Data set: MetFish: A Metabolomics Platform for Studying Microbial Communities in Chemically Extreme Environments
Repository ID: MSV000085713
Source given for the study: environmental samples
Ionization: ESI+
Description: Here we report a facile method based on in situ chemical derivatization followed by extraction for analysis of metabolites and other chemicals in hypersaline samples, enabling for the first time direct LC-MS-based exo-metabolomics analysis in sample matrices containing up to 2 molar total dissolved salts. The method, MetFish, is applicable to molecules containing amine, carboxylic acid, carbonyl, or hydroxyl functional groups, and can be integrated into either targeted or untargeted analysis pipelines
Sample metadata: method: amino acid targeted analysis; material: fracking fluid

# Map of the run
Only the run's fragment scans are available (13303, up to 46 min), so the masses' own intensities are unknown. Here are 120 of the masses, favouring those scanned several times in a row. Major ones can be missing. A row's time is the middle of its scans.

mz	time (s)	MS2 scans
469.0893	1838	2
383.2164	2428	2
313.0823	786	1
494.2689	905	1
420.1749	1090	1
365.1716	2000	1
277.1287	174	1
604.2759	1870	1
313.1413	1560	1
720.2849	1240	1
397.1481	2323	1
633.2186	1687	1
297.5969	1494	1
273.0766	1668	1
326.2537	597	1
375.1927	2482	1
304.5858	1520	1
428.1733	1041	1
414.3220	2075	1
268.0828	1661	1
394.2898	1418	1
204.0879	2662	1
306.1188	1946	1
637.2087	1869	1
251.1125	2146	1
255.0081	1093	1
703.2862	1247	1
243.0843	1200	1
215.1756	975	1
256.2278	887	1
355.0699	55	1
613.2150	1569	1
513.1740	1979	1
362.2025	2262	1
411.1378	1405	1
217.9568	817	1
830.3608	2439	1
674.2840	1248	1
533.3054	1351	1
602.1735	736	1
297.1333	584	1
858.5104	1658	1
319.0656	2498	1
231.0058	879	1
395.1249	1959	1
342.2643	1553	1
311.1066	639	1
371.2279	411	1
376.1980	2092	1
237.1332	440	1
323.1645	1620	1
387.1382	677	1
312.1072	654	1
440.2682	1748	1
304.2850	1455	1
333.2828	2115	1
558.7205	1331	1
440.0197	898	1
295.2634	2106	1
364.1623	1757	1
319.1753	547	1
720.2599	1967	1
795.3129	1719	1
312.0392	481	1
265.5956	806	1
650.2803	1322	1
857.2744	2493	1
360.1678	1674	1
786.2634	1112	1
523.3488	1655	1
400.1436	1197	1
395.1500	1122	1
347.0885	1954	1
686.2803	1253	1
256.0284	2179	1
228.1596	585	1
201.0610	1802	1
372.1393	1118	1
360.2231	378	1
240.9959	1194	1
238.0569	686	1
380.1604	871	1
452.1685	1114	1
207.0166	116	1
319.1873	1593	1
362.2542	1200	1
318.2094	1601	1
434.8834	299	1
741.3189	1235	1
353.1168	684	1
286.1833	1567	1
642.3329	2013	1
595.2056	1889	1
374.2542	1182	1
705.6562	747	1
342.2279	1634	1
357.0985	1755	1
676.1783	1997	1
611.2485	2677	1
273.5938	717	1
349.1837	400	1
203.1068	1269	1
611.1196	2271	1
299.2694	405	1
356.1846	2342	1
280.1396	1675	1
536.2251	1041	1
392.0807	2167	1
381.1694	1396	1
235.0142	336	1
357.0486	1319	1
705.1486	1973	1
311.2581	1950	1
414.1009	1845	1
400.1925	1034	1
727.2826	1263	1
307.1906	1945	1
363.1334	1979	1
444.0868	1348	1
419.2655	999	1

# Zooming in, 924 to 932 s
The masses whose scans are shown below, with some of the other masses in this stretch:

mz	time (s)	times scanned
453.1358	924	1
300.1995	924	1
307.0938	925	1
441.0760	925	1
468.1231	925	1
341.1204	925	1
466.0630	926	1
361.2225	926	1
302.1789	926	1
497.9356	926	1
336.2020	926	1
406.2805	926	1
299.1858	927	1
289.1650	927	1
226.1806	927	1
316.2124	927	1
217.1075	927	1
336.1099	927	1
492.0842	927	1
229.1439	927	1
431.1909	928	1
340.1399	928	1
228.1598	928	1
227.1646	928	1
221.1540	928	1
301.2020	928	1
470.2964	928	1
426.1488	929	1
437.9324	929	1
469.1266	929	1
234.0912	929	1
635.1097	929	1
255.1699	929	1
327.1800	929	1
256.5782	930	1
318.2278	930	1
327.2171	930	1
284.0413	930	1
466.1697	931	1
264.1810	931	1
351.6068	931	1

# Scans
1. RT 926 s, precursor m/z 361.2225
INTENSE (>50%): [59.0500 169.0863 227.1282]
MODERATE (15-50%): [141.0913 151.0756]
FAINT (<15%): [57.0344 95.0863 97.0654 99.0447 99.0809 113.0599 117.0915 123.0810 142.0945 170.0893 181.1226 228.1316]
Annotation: Tentative composition C18H33O7+. (p = 0.53).
Peak assignments:
- 227.1282 C12H19O4+
- 181.1226 C11H17O2+
- 169.0863 C9H13O3+
- 151.0756 C9H11O2+
- 141.0913 C8H13O2+
- 123.0810 C8H11O+
- 117.0915 C6H13O2+
- 113.0599 C6H9O2+
- 99.0809 C6H11O+
- 97.0654 C6H9O+
- 95.0863 C7H11+
- 59.0500 C3H7O+
- 57.0344 C3H5O+

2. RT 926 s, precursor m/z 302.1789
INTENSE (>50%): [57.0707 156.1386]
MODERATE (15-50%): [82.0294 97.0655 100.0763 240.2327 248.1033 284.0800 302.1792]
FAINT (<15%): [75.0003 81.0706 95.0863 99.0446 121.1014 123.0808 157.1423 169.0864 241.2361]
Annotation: Tentative composition C15H28NO3S+. (p = 0.81).
Peak assignments:
- 302.1792 precursor
- 169.0864 C9H13O3+
- 156.1386 C9H18NO+
- 123.0808 C8H11O+
- 121.1014 C9H13+
- 100.0763 C5H10NO+
- 99.0446 C5H7O2+
- 97.0655 C6H9O+
- 95.0863 C7H11+
- 82.0294 C4H4NO+
- 81.0706 C6H9+
- 57.0707 C4H9+

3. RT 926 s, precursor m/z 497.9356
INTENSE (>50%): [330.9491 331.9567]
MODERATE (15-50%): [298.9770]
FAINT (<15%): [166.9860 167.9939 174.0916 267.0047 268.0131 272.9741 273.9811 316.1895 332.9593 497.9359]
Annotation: Reads as inorganic or metal-containing ion. (p = 0.80)

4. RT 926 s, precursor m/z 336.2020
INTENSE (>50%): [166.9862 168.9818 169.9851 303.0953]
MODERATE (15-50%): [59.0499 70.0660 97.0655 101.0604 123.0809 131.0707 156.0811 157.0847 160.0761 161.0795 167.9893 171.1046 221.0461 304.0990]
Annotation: Tentative composition C15H30NO7+. A better scan would help confirm this.

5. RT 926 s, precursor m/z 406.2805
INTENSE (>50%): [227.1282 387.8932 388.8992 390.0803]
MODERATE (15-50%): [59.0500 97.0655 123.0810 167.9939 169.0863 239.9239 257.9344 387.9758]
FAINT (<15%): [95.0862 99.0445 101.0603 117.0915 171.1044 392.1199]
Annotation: Fragments with one fitting formula: 123.0810 C8H11O+, 117.0915 C6H13O2+, 101.0603 C5H9O2+, 99.0445 C5H7O2+, 97.0655 C6H9O+, 95.0862 C7H11+, 59.0500 C3H7O+.

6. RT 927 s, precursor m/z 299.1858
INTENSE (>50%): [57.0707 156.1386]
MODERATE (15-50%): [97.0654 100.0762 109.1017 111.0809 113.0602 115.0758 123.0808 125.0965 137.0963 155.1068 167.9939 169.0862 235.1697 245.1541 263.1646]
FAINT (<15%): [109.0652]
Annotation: Composition C16H27O5+; not identified further. (p = 0.93).
Peak assignments:
- 263.1646 C16H23O3+
- 245.1541 C16H21O2+
- 235.1697 C15H23O2+
- 169.0862 C9H13O3+
- 155.1068 C9H15O2+
- 137.0963 C9H13O+
- 125.0965 C8H13O+
- 123.0808 C8H11O+
- 115.0758 C6H11O2+
- 113.0602 C6H9O2+
- 111.0809 C7H11O+
- 109.1017 C8H13+
- 109.0652 C7H9O+
- 97.0654 C6H9O+
- 57.0707 C4H9+

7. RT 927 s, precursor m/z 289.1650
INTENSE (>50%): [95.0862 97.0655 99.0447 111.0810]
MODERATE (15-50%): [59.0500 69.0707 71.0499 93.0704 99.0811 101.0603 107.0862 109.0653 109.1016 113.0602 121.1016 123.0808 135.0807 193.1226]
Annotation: Ion C14H25O6+, likely [M+H]+ of C14H24O6; structure open. (p = 0.81).
Peak assignments:
- 193.1226 C12H17O2+
- 135.0807 C9H11O+
- 123.0808 C8H11O+
- 121.1016 C9H13+
- 113.0602 C6H9O2+
- 111.0810 C7H11O+
- 109.1016 C8H13+
- 109.0653 C7H9O+
- 107.0862 C8H11+
- 101.0603 C5H9O2+
- 99.0811 C6H11O+
- 99.0447 C5H7O2+
- 97.0655 C6H9O+
- 95.0862 C7H11+
- 93.0704 C7H9+
- 71.0499 C4H7O+
- 69.0707 C5H9+
- 59.0500 C3H7O+

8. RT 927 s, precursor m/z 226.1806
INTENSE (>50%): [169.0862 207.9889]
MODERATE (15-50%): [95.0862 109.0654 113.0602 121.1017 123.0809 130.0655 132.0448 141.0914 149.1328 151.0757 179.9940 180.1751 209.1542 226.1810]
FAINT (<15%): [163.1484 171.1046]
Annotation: Tentative composition C13H24NO2+. (p = 0.85).
Ranked candidates for C13H20O2 [M+NH4]+:
- CC(=O)C=CC12OC1(C)CCCC2(C)C: 0.10
- not listed: 0.90
Peak assignments:
- 226.1810 precursor
- 209.1542 C13H21O2+
- 180.1751 C12H22N+
- 163.1484 C12H19+
- 149.1328 C11H17+
- 141.0914 C8H13O2+
- 123.0809 C8H11O+
- 121.1017 C9H13+
- 113.0602 C6H9O2+
- 109.0654 C7H9O+
- 95.0862 C7H11+

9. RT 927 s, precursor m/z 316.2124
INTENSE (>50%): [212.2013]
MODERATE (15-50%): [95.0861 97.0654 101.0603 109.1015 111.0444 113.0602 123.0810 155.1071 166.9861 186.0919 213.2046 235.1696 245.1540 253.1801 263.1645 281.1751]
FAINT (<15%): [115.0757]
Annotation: Composition C16H30NO5+; not identified further. (p = 1.00).
Peak assignments:
- 281.1751 C16H25O4+
- 263.1645 C16H23O3+
- 253.1801 C15H25O3+
- 245.1540 C16H21O2+
- 235.1696 C15H23O2+
- 212.2013 C13H26NO+
- 155.1071 C9H15O2+
- 123.0810 C8H11O+
- 115.0757 C6H11O2+
- 113.0602 C6H9O2+
- 111.0444 C6H7O2+
- 109.1015 C8H13+
- 101.0603 C5H9O2+
- 97.0654 C6H9O+
- 95.0861 C7H11+

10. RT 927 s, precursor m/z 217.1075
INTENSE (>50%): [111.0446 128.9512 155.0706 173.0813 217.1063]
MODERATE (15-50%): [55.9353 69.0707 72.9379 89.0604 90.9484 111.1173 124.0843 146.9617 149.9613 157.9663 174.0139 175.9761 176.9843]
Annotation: Fragments with one fitting formula: 111.1173 C8H15+, 111.0446 C6H7O2+, 89.0604 C4H9O2+, 69.0707 C5H9+.

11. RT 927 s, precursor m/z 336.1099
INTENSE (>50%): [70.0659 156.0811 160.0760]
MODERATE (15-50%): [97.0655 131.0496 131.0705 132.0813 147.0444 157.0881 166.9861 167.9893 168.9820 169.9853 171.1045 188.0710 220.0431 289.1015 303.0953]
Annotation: Fragments with one fitting formula: 156.0811 C11H10N+, 132.0813 C9H10N+, 97.0655 C6H9O+, 70.0659 C4H8N+.

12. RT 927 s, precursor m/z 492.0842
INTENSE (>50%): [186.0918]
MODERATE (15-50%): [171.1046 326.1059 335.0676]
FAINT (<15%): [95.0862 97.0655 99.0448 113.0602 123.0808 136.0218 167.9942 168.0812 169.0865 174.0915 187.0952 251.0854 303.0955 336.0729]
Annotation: Fragments with one fitting formula: 123.0808 C8H11O+, 97.0655 C6H9O+.

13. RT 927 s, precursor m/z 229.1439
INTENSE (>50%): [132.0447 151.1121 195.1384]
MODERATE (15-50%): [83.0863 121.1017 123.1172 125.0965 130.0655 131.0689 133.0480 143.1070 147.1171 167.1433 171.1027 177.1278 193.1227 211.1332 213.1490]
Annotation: Ion C12H21O4+, likely [M+H]+ of C12H20O4; structure open. (p = 1.00).
Peak assignments:
- 211.1332 C12H19O3+
- 193.1227 C12H17O2+
- 167.1433 C11H19O+
- 151.1121 C10H15O+
- 147.1171 C11H15+
- 143.1070 C8H15O2+
- 125.0965 C8H13O+
- 123.1172 C9H15+
- 121.1017 C9H13+
- 83.0863 C6H11+

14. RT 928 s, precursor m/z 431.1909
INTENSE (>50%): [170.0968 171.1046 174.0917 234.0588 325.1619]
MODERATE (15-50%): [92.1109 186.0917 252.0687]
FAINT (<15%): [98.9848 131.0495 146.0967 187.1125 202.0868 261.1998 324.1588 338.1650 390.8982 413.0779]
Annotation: Fragments with one fitting formula: 146.0967 C10H12N+.

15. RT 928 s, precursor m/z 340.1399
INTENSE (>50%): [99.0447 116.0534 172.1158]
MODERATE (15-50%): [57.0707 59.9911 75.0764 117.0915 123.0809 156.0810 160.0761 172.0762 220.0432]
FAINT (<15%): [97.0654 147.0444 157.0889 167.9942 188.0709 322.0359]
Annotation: Ranked ion formulas (unconfirmed): C17H26NO2S2+ 0.59. If right, neutral C17H25NO2S2, [M+H]+. Under C17H26NO2S2+: assigned product ions: 220.0432 C11H10NO2S+, 188.0709 C11H10NO2+, 172.1158 C9H18NS+, 172.0762 C11H10NO+, 167.9942 C7H6NS2+, 160.0761 C10H10NO+, 156.0810 C11H10N+, 147.0444 C9H7O2+, 123.0809 C8H11O+, 117.0915 C6H13O2+, 116.0534 C5H10NS+, 99.0447 C5H7O2+, 97.0654 C6H9O+, 59.9911 CH2NS+, 57.0707 C4H9+.

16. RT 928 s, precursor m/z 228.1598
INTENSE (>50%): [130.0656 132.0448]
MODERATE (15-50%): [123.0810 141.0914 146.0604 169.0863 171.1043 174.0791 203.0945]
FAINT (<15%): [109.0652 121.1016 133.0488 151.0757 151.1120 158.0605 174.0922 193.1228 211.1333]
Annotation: Tentative composition C12H22NO3+.

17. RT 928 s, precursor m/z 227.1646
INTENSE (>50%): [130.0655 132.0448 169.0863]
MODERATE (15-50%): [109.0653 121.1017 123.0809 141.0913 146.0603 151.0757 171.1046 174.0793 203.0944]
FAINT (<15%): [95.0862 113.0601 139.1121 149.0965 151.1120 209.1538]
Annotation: Composition C13H23O3+; not identified further.

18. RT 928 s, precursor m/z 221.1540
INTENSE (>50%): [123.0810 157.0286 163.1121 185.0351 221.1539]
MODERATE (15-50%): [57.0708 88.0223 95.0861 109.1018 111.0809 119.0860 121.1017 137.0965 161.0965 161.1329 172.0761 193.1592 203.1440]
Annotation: Composition C14H21O2+; not identified further. (p = 1.00).
Peak assignments:
- 221.1539 precursor
- 203.1440 C14H19O+
- 193.1592 C13H21O+
- 163.1121 C11H15O+
- 161.1329 C12H17+
- 161.0965 C11H13O+
- 137.0965 C9H13O+
- 123.0810 C8H11O+
- 121.1017 C9H13+
- 119.0860 C9H11+
- 111.0809 C7H11O+
- 109.1018 C8H13+
- 95.0861 C7H11+
- 57.0708 C4H9+

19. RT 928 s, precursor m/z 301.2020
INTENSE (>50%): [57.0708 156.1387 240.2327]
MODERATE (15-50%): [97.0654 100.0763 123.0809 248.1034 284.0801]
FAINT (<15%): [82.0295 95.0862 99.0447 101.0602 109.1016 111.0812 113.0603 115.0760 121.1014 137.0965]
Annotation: Fragments with one fitting formula: 123.0809 C8H11O+, 121.1014 C9H13+, 115.0760 C6H11O2+, 113.0603 C6H9O2+, 111.0812 C7H11O+, 109.1016 C8H13+, 101.0602 C5H9O2+, 100.0763 C5H10NO+, 99.0447 C5H7O2+, 97.0654 C6H9O+, 95.0862 C7H11+, 82.0295 C4H4NO+, 57.0708 C4H9+.

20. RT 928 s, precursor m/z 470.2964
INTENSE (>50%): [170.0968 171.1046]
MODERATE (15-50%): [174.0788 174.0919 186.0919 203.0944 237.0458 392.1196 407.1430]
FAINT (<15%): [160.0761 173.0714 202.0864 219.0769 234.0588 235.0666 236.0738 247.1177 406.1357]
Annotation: No annotation.

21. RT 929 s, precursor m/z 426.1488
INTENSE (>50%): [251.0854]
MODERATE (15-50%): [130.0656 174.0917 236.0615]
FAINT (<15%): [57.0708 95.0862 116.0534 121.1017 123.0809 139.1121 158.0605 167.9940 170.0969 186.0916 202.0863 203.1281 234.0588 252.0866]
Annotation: Ion C22H24N3O4S+, likely [M+H]+ of C22H23N3O4S; structure open. (p = 0.81).
Peak assignments:
- 251.0854 C12H15N2O2S+
- 234.0588 C12H12NO2S+
- 202.0863 C12H12NO2+
- 186.0916 C12H12NO+
- 158.0605 C10H8NO+
- 139.1121 C9H15O+
- 130.0656 C9H8N+
- 123.0809 C8H11O+
- 121.1017 C9H13+
- 116.0534 C5H10NS+
- 95.0862 C7H11+
- 57.0708 C4H9+

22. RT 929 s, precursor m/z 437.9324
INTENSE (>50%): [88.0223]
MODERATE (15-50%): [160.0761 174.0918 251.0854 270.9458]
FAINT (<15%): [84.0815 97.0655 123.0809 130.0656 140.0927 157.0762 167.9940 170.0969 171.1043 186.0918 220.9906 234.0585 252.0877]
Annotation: Fragments with one fitting formula: 157.0762 C10H9N2+, 130.0656 C9H8N+, 123.0809 C8H11O+, 97.0655 C6H9O+, 84.0815 C5H10N+.

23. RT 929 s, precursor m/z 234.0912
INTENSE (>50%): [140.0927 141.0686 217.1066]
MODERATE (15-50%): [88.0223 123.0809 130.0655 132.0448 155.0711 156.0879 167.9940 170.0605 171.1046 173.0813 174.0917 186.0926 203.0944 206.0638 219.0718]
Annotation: Fragments with one fitting formula: 155.0711 C8H11O3+, 130.0655 C9H8N+, 123.0809 C8H11O+.

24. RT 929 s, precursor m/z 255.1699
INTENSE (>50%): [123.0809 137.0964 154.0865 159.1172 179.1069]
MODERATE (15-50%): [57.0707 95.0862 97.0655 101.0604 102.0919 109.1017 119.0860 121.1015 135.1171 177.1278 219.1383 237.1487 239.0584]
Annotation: Fragments with one fitting formula: 135.1171 C10H15+, 123.0809 C8H11O+, 121.1015 C9H13+, 119.0860 C9H11+, 109.1017 C8H13+, 102.0919 C5H12NO+, 101.0604 C5H9O2+, 97.0655 C6H9O+, 95.0862 C7H11+, 57.0707 C4H9+. Ranked ion formulas (unconfirmed): C13H23N2O3+ 0.19.

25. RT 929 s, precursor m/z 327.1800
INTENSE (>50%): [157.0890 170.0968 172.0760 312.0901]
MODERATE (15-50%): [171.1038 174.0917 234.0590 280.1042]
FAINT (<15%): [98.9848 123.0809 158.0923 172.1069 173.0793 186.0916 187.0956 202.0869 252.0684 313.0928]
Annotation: Fragments with one fitting formula: 123.0809 C8H11O+.

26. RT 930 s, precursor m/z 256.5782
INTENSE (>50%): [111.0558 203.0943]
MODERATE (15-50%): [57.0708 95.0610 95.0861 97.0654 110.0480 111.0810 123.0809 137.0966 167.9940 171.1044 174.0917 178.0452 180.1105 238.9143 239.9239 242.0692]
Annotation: Not annotated.

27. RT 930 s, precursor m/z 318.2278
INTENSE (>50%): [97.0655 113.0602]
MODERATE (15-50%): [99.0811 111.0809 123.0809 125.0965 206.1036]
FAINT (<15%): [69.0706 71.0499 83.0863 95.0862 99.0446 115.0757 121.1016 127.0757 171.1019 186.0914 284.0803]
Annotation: Tentative composition C16H32NO5+. (p = 0.55).
Peak assignments:
- 206.1036 C8H16NO5+
- 127.0757 C7H11O2+
- 125.0965 C8H13O+
- 123.0809 C8H11O+
- 121.1016 C9H13+
- 115.0757 C6H11O2+
- 113.0602 C6H9O2+
- 111.0809 C7H11O+
- 99.0811 C6H11O+
- 99.0446 C5H7O2+
- 97.0655 C6H9O+
- 95.0862 C7H11+
- 83.0863 C6H11+
- 71.0499 C4H7O+
- 69.0706 C5H9+

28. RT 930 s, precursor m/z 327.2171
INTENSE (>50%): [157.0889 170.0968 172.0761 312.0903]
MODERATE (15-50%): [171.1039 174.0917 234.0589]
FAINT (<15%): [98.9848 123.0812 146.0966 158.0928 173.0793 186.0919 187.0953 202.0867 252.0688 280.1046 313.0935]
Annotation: Fragments with one fitting formula: 146.0966 C10H12N+, 123.0812 C8H11O+.

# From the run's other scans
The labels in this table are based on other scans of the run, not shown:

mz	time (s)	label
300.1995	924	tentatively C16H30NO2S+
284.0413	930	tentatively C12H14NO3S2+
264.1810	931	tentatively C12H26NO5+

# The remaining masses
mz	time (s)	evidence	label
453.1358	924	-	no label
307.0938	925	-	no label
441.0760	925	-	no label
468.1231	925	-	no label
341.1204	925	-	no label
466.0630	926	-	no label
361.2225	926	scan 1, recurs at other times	tentatively C18H33O7+ (perhaps background, or a peak's tail)
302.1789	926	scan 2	tentatively C15H28NO3S+
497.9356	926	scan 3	probably an inorganic or metal-containing ion
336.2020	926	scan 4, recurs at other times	tentatively C15H30NO7+ (perhaps background, or a peak's tail)
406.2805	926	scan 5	no label
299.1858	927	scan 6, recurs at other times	C16H27O5+ (perhaps background, or a peak's tail)
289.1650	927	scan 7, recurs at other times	probably C14H24O6 [M+H]+ (perhaps background, or a peak's tail)
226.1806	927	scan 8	tentatively C13H24NO2+
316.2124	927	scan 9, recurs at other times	C16H30NO5+ (perhaps background, or a peak's tail)
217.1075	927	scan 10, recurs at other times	no label (perhaps background, or a peak's tail)
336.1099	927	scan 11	no label
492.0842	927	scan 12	no label
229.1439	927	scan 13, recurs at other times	probably C12H20O4 [M+H]+ (perhaps background, or a peak's tail)
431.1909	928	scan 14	no label
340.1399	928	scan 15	no label
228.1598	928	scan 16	tentatively C12H22NO3+
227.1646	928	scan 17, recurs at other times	probably C13H23O3+ (perhaps background, or a peak's tail)
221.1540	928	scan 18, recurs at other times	C14H21O2+ (perhaps background, or a peak's tail)
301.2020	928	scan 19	no label
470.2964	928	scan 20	no label
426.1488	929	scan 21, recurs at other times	probably C22H23N3O4S [M+H]+ (perhaps background, or a peak's tail)
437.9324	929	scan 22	no label
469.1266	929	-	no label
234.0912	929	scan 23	no label
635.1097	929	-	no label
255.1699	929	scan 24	no label
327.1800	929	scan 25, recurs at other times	no label (perhaps background, or a peak's tail)
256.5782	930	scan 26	no label
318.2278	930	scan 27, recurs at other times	tentatively C16H32NO5+ (perhaps background, or a peak's tail)
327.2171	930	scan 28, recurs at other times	no label (perhaps background, or a peak's tail)
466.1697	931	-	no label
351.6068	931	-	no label